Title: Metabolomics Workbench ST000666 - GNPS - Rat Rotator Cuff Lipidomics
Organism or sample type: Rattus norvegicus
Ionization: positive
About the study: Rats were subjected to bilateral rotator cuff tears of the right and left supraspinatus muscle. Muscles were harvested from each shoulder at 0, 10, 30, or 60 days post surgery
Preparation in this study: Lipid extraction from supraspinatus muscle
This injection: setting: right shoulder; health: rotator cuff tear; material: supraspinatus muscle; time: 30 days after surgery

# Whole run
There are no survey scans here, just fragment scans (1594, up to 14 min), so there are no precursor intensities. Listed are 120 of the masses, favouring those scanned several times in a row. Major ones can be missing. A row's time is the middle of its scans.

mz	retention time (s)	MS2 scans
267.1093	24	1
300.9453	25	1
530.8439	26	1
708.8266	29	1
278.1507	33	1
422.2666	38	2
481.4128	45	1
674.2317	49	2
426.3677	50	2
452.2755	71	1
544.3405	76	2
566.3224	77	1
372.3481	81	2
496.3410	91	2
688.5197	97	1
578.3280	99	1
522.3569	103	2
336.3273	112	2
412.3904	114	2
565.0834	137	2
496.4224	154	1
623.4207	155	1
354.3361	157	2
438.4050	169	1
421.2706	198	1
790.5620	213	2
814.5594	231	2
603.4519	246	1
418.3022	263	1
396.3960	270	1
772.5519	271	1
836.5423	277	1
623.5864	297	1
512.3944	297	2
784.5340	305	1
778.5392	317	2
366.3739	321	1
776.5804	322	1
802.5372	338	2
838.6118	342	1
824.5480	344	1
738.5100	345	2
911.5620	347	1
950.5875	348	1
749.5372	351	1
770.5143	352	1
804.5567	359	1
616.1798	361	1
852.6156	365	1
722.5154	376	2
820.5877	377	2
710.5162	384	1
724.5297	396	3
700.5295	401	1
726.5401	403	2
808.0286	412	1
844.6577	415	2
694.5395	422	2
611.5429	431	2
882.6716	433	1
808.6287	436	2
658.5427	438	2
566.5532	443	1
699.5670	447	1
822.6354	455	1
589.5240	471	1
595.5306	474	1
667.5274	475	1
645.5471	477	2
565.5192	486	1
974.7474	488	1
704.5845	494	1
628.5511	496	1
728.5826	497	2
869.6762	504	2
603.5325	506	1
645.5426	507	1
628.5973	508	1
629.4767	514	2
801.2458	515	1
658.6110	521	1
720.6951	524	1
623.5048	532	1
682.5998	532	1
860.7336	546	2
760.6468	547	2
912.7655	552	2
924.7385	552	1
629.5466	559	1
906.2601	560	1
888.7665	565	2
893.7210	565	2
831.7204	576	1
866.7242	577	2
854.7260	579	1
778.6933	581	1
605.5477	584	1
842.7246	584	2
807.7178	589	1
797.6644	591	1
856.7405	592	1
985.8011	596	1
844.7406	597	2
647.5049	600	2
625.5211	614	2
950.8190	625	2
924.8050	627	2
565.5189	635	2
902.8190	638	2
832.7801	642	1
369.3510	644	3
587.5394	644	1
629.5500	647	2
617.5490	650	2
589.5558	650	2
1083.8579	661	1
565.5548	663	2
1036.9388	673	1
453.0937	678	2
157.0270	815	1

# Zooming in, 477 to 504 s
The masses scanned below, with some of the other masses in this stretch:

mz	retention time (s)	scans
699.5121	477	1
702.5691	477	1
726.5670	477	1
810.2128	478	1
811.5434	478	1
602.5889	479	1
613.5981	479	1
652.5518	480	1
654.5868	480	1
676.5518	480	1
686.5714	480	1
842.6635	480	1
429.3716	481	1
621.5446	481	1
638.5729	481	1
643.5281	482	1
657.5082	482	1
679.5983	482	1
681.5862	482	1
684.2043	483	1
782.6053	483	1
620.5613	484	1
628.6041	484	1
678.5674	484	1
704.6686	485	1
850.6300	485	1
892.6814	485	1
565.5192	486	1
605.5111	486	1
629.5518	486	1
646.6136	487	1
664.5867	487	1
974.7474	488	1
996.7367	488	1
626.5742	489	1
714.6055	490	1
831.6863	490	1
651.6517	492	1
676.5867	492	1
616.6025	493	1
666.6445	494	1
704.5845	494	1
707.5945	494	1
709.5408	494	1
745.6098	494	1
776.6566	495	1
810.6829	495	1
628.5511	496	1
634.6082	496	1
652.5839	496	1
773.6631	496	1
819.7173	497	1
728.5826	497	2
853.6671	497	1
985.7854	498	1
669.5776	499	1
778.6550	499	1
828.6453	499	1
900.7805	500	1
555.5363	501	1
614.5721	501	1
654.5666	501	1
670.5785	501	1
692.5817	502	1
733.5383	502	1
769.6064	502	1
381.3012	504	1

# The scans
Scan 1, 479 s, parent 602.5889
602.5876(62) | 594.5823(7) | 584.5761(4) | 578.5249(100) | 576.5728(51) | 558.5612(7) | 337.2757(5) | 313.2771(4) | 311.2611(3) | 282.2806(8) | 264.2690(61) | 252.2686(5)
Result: Lipid: Cer 18:1;O2/22:1 (C40H77NO3, [M+H-H2O]+).
Peak assignments:
  602.5876: precursor
  584.5761: C40H74NO+ (loss of H2O)
  576.5728: C38H74NO2+ (loss of C2H2)
  558.5612: C38H72NO+ (loss of C2H4O)
  282.2806: C18H36NO+
  264.2690: C18H34N+
  252.2686: C17H34N+

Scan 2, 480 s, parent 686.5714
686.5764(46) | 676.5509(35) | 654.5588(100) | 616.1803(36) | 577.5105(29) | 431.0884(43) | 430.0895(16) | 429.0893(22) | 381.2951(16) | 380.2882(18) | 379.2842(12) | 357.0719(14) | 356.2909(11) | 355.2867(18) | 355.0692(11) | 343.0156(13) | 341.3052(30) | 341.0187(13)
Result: Ion formula probably C43H76NO5+.

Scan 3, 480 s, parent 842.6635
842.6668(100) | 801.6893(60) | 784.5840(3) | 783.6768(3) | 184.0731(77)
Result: Fragments are those of a phosphatidylcholine. Mass fits PC 40:2, C48H92NO8P, as [M+H]+.
Peak assignments:
  842.6668: precursor
  784.5840: C44H83NO8P+ (loss of C4H10)
  184.0731: C5H15NO4P+

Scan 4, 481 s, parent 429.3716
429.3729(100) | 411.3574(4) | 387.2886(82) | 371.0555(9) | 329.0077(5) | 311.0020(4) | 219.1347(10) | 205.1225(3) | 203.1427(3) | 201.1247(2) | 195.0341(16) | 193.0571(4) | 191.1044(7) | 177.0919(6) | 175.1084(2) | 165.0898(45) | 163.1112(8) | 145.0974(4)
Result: Ion formula probably C29H49O2+. A better scan would help confirm this.

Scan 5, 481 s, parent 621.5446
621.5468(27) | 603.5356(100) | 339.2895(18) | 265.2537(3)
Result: Composition C39H73O5+; not identified further. Class: Glycerolipids.
Peak assignments:
  621.5468: precursor
  603.5356: C39H71O4+ (loss of H2O)
  339.2895: C21H39O3+

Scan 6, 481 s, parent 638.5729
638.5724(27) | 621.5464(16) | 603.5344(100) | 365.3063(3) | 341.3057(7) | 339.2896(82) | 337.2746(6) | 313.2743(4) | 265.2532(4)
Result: Level 3: DG 18:1_18:1 | C39H72O5 | [M+NH4]+.
Peak assignments:
  638.5724: precursor
  621.5464: C39H73O5+ (loss of NH3)
  603.5344: C39H71O4+ (loss of H2O + NH3)
  341.3057: C21H41O3+
  339.2896: C21H39O3+
  337.2746: C21H37O3+
  313.2743: C19H37O3+
  265.2532: C18H33O+

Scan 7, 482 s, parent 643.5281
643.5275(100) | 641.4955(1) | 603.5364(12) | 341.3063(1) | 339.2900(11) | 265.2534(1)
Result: Elutes with scan 6, and together they fit one molecule, C39H72O5, as [M+NH4]+ there and [M+Na]+ here. That would make the ion C39H72NaO5+.
Peak assignments:
  643.5275: precursor
  341.3063: C21H41O3+
  339.2900: C21H39O3+
  265.2534: C18H33O+

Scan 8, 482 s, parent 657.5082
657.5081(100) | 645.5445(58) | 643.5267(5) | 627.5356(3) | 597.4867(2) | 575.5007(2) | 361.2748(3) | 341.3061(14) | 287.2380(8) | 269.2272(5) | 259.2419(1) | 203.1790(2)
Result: Ion formula probably C39H70NaO6+. Another ion of the same compound would help confirm this.

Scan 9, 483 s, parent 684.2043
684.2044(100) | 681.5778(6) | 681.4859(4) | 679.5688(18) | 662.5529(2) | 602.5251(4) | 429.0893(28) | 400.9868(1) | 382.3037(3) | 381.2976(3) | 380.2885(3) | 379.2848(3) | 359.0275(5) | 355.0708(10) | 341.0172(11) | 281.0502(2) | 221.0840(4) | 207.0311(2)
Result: Reads as siloxane background ion. A better scan would help confirm this.

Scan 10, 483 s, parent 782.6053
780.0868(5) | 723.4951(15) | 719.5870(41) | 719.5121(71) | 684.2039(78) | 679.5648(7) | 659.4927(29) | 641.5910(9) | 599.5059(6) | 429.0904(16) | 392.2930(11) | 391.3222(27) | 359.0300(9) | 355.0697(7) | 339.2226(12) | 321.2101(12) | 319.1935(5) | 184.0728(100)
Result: Level 4: C45H85NO7P+.
Peak assignments:
  641.5910: C43H77O3+ (loss of C2H8NO4P)
  599.5059: C39H67O4+
  391.3222: C25H43O3+
  321.2101: C22H27NO+•
  184.0728: C5H15NO4P+

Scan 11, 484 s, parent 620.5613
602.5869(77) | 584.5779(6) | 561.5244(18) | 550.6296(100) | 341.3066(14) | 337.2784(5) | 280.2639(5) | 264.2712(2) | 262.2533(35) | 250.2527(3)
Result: Ion formula probably C39H74NO4+. Much of the strong signal is not assigned to this ion.

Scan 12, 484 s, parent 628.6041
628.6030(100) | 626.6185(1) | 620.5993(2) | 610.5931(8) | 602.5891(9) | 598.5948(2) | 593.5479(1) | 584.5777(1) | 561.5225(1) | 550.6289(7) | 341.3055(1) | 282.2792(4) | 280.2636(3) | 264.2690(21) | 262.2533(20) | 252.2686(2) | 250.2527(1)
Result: Composition C42H78NO2+; not identified further.
Peak assignments:
  628.6030: precursor
  610.5931: C42H76NO+ (loss of H2O)
  602.5891: C40H76NO2+ (loss of C2H2)
  598.5948: C41H76NO+ (loss of CH2O)
  282.2792: C18H36NO+
  280.2636: C18H34NO+
  264.2690: C18H34N+
  262.2533: C18H32N+
  252.2686: C17H34N+
  250.2527: C17H32N+

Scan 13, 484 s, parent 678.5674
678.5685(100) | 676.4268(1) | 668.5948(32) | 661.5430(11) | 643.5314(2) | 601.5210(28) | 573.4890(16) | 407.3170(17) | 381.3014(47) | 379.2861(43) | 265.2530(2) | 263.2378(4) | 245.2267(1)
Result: Ion formula probably C41H76NO6+.
Peak assignments:
  678.5685: precursor
  661.5430: C41H73O6+ (loss of NH3)
  601.5210: C39H69O4+ (loss of C2H7NO2)
  573.4890: C37H65O4+ (loss of C4H11NO2)
  407.3170: C25H43O4+
  381.3014: C23H41O4+
  379.2861: C23H39O4+
  265.2530: C18H33O+
  263.2378: C18H31O+

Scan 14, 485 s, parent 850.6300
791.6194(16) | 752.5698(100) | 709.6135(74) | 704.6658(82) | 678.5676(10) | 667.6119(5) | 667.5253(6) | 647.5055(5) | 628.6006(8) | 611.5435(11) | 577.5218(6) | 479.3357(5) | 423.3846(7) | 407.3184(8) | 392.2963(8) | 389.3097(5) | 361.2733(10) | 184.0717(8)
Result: Ion formula probably C49H89NO8P+. A better scan would help confirm this.
Peak assignments:
  791.6194: C47H86NO6P+•
  752.5698: C44H81O7P+•
  709.6135: C47H81O4+ (loss of C2H8NO4P)
  667.5253: C36H76O8P+ (loss of C13H13N)
  611.5435: C41H71O3+
  423.3846: C27H51O3+
  392.2963: C27H38NO+
  361.2733: C23H37O3+

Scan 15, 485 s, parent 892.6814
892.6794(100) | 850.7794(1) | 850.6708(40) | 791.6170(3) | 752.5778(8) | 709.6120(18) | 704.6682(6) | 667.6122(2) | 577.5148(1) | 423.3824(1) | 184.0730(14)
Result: Tentatively the lipid PC 44:5 (C52H94NO8P, [M+H]+). A better scan would help confirm this.
Peak assignments:
  892.6794: precursor
  850.6708: C50H93NO7P+ (loss of C2H2O)
  184.0730: C5H15NO4P+

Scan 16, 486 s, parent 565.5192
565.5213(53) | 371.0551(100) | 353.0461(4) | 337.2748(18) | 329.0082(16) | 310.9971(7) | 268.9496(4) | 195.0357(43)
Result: Ion formula probably C36H69O4+. Much of the strong signal is not assigned to this ion.

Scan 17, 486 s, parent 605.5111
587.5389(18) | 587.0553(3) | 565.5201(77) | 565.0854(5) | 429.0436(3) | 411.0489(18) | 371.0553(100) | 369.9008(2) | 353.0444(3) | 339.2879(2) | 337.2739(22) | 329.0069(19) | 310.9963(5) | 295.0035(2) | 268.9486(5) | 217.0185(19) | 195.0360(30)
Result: Ion formula probably C36H70NaO5+. Another ion of the same compound would help confirm this.

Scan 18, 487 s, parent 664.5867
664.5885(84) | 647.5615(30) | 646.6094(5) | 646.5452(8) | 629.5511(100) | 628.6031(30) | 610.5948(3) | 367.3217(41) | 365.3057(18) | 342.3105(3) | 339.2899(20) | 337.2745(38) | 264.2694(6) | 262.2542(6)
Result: DG 38:3, C41H74O5, [M+NH4]+; diacylglycerol by its class-specific fragments. Only the total of carbons and double bonds is known.
Peak assignments:
  664.5885: precursor
  647.5615: C41H75O5+ (loss of NH3)
  629.5511: C41H73O4+ (loss of H2O + NH3)
  367.3217: C23H43O3+
  365.3057: C23H41O3+
  339.2899: C21H39O3+
  337.2745: C21H37O3+
  264.2694: C18H34N+
  262.2542: C18H32N+

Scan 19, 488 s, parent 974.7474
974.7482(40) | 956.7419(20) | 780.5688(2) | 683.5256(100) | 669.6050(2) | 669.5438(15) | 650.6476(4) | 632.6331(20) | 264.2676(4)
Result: Ion formula probably C54H104NO13+. A better scan would help confirm this.

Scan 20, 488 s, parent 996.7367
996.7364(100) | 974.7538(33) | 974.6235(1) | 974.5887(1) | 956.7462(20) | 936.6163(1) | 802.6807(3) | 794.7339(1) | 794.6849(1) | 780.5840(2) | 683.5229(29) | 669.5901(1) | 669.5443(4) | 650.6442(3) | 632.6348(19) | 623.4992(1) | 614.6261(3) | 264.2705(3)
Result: Ion formula probably C54H103NNaO13+. Another ion of the same compound would help confirm this.

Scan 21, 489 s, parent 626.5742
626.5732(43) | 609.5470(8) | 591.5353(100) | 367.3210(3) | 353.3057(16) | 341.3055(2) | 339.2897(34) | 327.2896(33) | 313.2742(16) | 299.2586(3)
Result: Fragments are those of a diacylglycerol. Mass fits DG 35:1, C38H72O5, as [M+NH4]+. Only the total of carbons and double bonds is known.
Peak assignments:
  626.5732: precursor
  609.5470: C38H73O5+ (loss of NH3)
  591.5353: C38H71O4+ (loss of H2O + NH3)
  353.3057: C22H41O3+
  339.2897: C21H39O3+
  327.2896: C20H39O3+
  313.2742: C19H37O3+

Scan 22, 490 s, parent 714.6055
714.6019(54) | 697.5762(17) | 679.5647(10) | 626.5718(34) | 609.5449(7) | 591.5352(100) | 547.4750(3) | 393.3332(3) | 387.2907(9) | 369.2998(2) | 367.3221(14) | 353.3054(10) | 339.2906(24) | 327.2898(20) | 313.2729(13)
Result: Composition C45H80NO5+; not identified further. Class: Glycerolipids.
Peak assignments:
  714.6019: precursor
  697.5762: C45H77O5+ (loss of NH3)
  679.5647: C45H75O4+ (loss of H2O + NH3)
  626.5718: C38H76NO5+ (loss of C7H4)
  609.5449: C38H73O5+ (loss of C7H7N)
  591.5352: C38H71O4+ (loss of C7H9NO)
  387.2907: C25H39O3+
  367.3221: C23H43O3+
  353.3054: C22H41O3+
  339.2906: C21H39O3+
  327.2898: C20H39O3+
  313.2729: C19H37O3+

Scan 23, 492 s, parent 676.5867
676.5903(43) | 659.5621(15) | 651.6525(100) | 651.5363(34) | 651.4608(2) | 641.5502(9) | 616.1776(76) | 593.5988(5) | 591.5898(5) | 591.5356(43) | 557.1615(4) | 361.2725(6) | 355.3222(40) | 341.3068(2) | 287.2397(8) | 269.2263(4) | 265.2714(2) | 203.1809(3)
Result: The fragments point to diacylglycerol: DG 19:0_20:4, C42H74O5, [M+NH4]+. Chain lengths come from the fragments; sn-positions and double-bond positions are open.
Peak assignments:
  676.5903: precursor
  659.5621: C42H75O5+ (loss of NH3)
  641.5502: C42H73O4+ (loss of H2O + NH3)
  591.5356: C38H71O4+ (loss of C4H7NO)
  361.2725: C23H37O3+
  355.3222: C22H43O3+
  269.2263: C20H29+

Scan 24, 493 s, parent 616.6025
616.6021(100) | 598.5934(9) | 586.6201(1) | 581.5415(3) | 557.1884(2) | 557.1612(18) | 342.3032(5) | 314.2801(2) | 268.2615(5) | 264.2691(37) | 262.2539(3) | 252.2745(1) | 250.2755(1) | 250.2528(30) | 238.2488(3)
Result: Level 4: C41H78NO2+.
Peak assignments:
  616.6021: precursor
  598.5934: C41H76NO+ (loss of H2O)
  264.2691: C18H34N+
  262.2539: C18H32N+
  250.2528: C17H32N+

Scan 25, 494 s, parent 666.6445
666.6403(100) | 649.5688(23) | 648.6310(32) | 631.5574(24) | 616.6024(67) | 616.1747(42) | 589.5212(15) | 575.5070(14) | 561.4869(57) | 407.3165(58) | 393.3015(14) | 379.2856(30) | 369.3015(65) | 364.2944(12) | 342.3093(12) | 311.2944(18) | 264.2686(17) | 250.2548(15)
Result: Probably Cer 42:1;O3, C42H83NO4, as [M+H]+.

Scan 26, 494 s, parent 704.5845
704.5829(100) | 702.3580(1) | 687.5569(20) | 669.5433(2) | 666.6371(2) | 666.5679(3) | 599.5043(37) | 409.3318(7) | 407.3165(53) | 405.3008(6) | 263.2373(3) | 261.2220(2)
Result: Ion C43H78NO6+, likely [M+NH4]+ of C43H74O6; structure open. Class: Glycerolipids.
Peak assignments:
  704.5829: precursor
  687.5569: C43H75O6+ (loss of NH3)
  666.5679: C40H76NO6+ (loss of C3H2)
  599.5043: C39H67O4+ (loss of C4H11NO2)
  409.3318: C25H45O4+
  407.3165: C25H43O4+
  405.3008: C25H41O4+
  263.2373: C18H31O+

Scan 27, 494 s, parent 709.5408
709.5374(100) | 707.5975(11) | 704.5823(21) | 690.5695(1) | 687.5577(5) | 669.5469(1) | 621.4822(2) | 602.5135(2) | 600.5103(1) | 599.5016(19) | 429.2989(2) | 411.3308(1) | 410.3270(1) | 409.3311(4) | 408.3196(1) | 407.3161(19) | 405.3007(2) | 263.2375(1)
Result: Appears at about the same time as scan 26, and together they fit one molecule, C43H74O6, as [M+NH4]+ there and [M+Na]+ here. So this ion is probably C43H74NaO6+.
Peak assignments:
  709.5374: precursor
  621.4822: C39H66NaO4+ (loss of C4H8O2)
  407.3161: C25H43O4+
  405.3007: C25H41O4+

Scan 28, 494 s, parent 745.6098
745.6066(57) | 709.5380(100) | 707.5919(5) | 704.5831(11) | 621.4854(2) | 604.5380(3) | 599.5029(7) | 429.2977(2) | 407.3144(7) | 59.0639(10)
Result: Composition C45H81N2O6+; not identified further. Another ion of the same compound would help confirm this. Much of the strong signal is not assigned to this ion.

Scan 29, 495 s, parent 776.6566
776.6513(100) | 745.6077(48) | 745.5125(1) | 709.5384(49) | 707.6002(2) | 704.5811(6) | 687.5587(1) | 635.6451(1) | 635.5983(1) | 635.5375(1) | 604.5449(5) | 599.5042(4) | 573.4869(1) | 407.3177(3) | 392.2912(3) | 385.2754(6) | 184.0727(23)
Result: Ion formula probably C44H91NO7P+.
Peak assignments:
  776.6513: precursor
  745.6077: C43H86O7P+ (loss of CH5N)
  604.5449: C35H75NO4P+ (loss of C9H16O3)
  407.3177: C25H43O4+
  392.2912: C20H43NO4P+
  385.2754: C25H37O3+
  184.0727: C5H15NO4P+

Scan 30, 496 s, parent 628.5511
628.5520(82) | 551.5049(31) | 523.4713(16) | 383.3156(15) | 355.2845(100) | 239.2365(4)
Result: Composition C37H74NO6+; not identified further.
Peak assignments:
  628.5520: precursor
  551.5049: C35H67O4+ (loss of C2H7NO2)
  523.4713: C33H63O4+ (loss of C4H11NO2)
  383.3156: C23H43O4+
  355.2845: C21H39O4+

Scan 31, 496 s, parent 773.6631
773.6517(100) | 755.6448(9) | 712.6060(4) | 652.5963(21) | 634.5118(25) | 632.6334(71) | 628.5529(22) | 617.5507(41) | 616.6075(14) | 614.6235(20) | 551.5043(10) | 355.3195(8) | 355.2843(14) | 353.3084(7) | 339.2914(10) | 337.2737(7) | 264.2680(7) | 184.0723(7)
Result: Tentatively the lipid HexCer 38:1;O2 (C44H85NO8, [M+NH4]+).
Peak assignments:
  712.6060: C42H82NO7+ (loss of C2H7NO)
  632.6334: C42H82NO2+ (loss of C2H7NO6)
  628.5529: C37H74NO6+ (loss of C7H15NO2)
  614.6235: C42H80NO+
  551.5043: C35H67O4+
  355.3195: C22H43O3+
  355.2843: C21H39O4+
  353.3084: C25H39N+•
  339.2914: C21H39O3+
  337.2737: C21H37O3+
  264.2680: C18H34N+

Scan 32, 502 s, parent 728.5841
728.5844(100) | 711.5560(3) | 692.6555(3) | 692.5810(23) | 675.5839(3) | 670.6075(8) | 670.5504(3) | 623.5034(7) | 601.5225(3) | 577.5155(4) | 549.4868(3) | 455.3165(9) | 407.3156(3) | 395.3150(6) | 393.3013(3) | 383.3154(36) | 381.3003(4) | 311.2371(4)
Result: Ion C45H78NO6+, likely [M+NH4]+ of C45H74O6; structure open.
Peak assignments:
  728.5844: precursor
  711.5560: C45H75O6+ (loss of NH3)
  623.5034: C41H67O4+ (loss of C4H11NO2)
  549.4868: C35H65O4+ (loss of C10H13NO2)
  455.3165: C29H43O4+
  407.3156: C25H43O4+
  395.3150: C24H43O4+
  393.3013: C24H41O4+
  383.3154: C23H43O4+
  381.3003: C23H41O4+
  311.2371: C22H31O+

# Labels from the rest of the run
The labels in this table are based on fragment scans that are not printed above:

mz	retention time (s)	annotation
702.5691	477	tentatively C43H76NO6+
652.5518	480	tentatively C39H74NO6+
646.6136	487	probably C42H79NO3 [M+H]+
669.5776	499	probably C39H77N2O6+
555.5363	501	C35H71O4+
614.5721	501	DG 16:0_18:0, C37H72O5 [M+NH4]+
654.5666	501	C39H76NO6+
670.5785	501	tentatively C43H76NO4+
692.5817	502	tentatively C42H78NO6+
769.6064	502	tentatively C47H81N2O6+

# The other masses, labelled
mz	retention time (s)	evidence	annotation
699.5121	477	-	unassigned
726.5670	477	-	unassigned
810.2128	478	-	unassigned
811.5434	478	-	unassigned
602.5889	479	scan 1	Cer 18:1;O2/22:1, C40H77NO3 [M+H-H2O]+
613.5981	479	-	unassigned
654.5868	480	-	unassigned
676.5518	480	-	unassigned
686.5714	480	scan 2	tentatively C43H76NO5+
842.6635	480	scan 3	PC 40:2, C48H92NO8P [M+H]+
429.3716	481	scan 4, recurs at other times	tentatively C29H49O2+ (perhaps background, or a peak's tail)
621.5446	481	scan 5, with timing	probably [M+H]+ of the molecule that gives 638.5729 (DG 18:1_18:1)
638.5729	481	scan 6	DG 18:1_18:1, C39H72O5 [M+NH4]+
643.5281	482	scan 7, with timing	probably [M+Na]+ of the molecule that gives 638.5729 (DG 18:1_18:1)
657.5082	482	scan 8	tentatively C39H70NaO6+
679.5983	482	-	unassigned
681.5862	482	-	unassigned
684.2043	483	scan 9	probably a siloxane background ion
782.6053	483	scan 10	C45H85NO7P+
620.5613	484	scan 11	tentatively C39H74NO4+ (the spectrum may be mixed)
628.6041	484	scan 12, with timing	probably [M+H-H2O]+ of the molecule that gives 646.6136 (C42H79NO3)
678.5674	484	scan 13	tentatively C41H76NO6+
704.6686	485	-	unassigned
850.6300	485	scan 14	tentatively C49H89NO8P+
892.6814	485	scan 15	tentatively PC 44:5, C52H94NO8P [M+H]+
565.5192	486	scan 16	tentatively C36H69O4+ (the spectrum may be mixed)
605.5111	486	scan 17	tentatively C36H70NaO5+
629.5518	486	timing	probably [M+H-H2O]+ of the molecule that gives 664.5867 (DG 38:3)
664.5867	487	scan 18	DG 38:3, C41H74O5 [M+NH4]+
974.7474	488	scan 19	tentatively C54H104NO13+
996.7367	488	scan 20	tentatively C54H103NNaO13+
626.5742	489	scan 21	DG 35:1, C38H72O5 [M+NH4]+
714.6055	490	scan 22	C45H80NO5+
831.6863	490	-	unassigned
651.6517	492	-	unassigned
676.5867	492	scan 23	DG 19:0_20:4, C42H74O5 [M+NH4]+
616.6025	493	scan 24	C41H78NO2+
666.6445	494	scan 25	likely Cer 42:1;O3, C42H83NO4 [M+H]+
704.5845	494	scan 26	probably C43H74O6 [M+NH4]+
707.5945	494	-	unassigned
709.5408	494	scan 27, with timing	probably [M+Na]+ of the molecule that gives 704.5845 (C43H74O6)
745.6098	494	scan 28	probably C45H81N2O6+ (the spectrum may be mixed)
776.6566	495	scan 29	tentatively C44H91NO7P+
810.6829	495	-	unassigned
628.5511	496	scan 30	C37H74NO6+
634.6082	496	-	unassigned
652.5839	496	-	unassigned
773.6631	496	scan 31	tentatively HexCer 38:1;O2, C44H85NO8 [M+NH4]+
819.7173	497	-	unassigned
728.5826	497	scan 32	probably C45H74O6 [M+NH4]+
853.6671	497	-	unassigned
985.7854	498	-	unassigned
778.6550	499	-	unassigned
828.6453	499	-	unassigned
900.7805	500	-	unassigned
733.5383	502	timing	probably [M+Na]+ of the molecule that gives 728.5826 (C45H74O6)
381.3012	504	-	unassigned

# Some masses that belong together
- At 481 s, 3 masses probably come from one molecule, DG 18:1_18:1 (C39H72O5): 638.5729 [M+NH4]+, 621.5446 [M+H]+ and 643.5281 [M+Na]+.
- At 487 s, 2 masses probably come from one molecule, C42H79NO3: 646.6136 [M+H]+ and 628.6041 [M+H-H2O]+.
- At 487 s, 2 masses probably come from one molecule, DG 38:3 (C41H74O5): 664.5867 [M+NH4]+ and 629.5518 [M+H-H2O]+.
- At 494 s, 2 masses probably come from one molecule, C43H74O6: 704.5845 [M+NH4]+ and 709.5408 [M+Na]+.
- At 497 s, 2 masses probably come from one molecule, C45H74O6: 728.5826 [M+NH4]+ and 733.5383 [M+Na]+.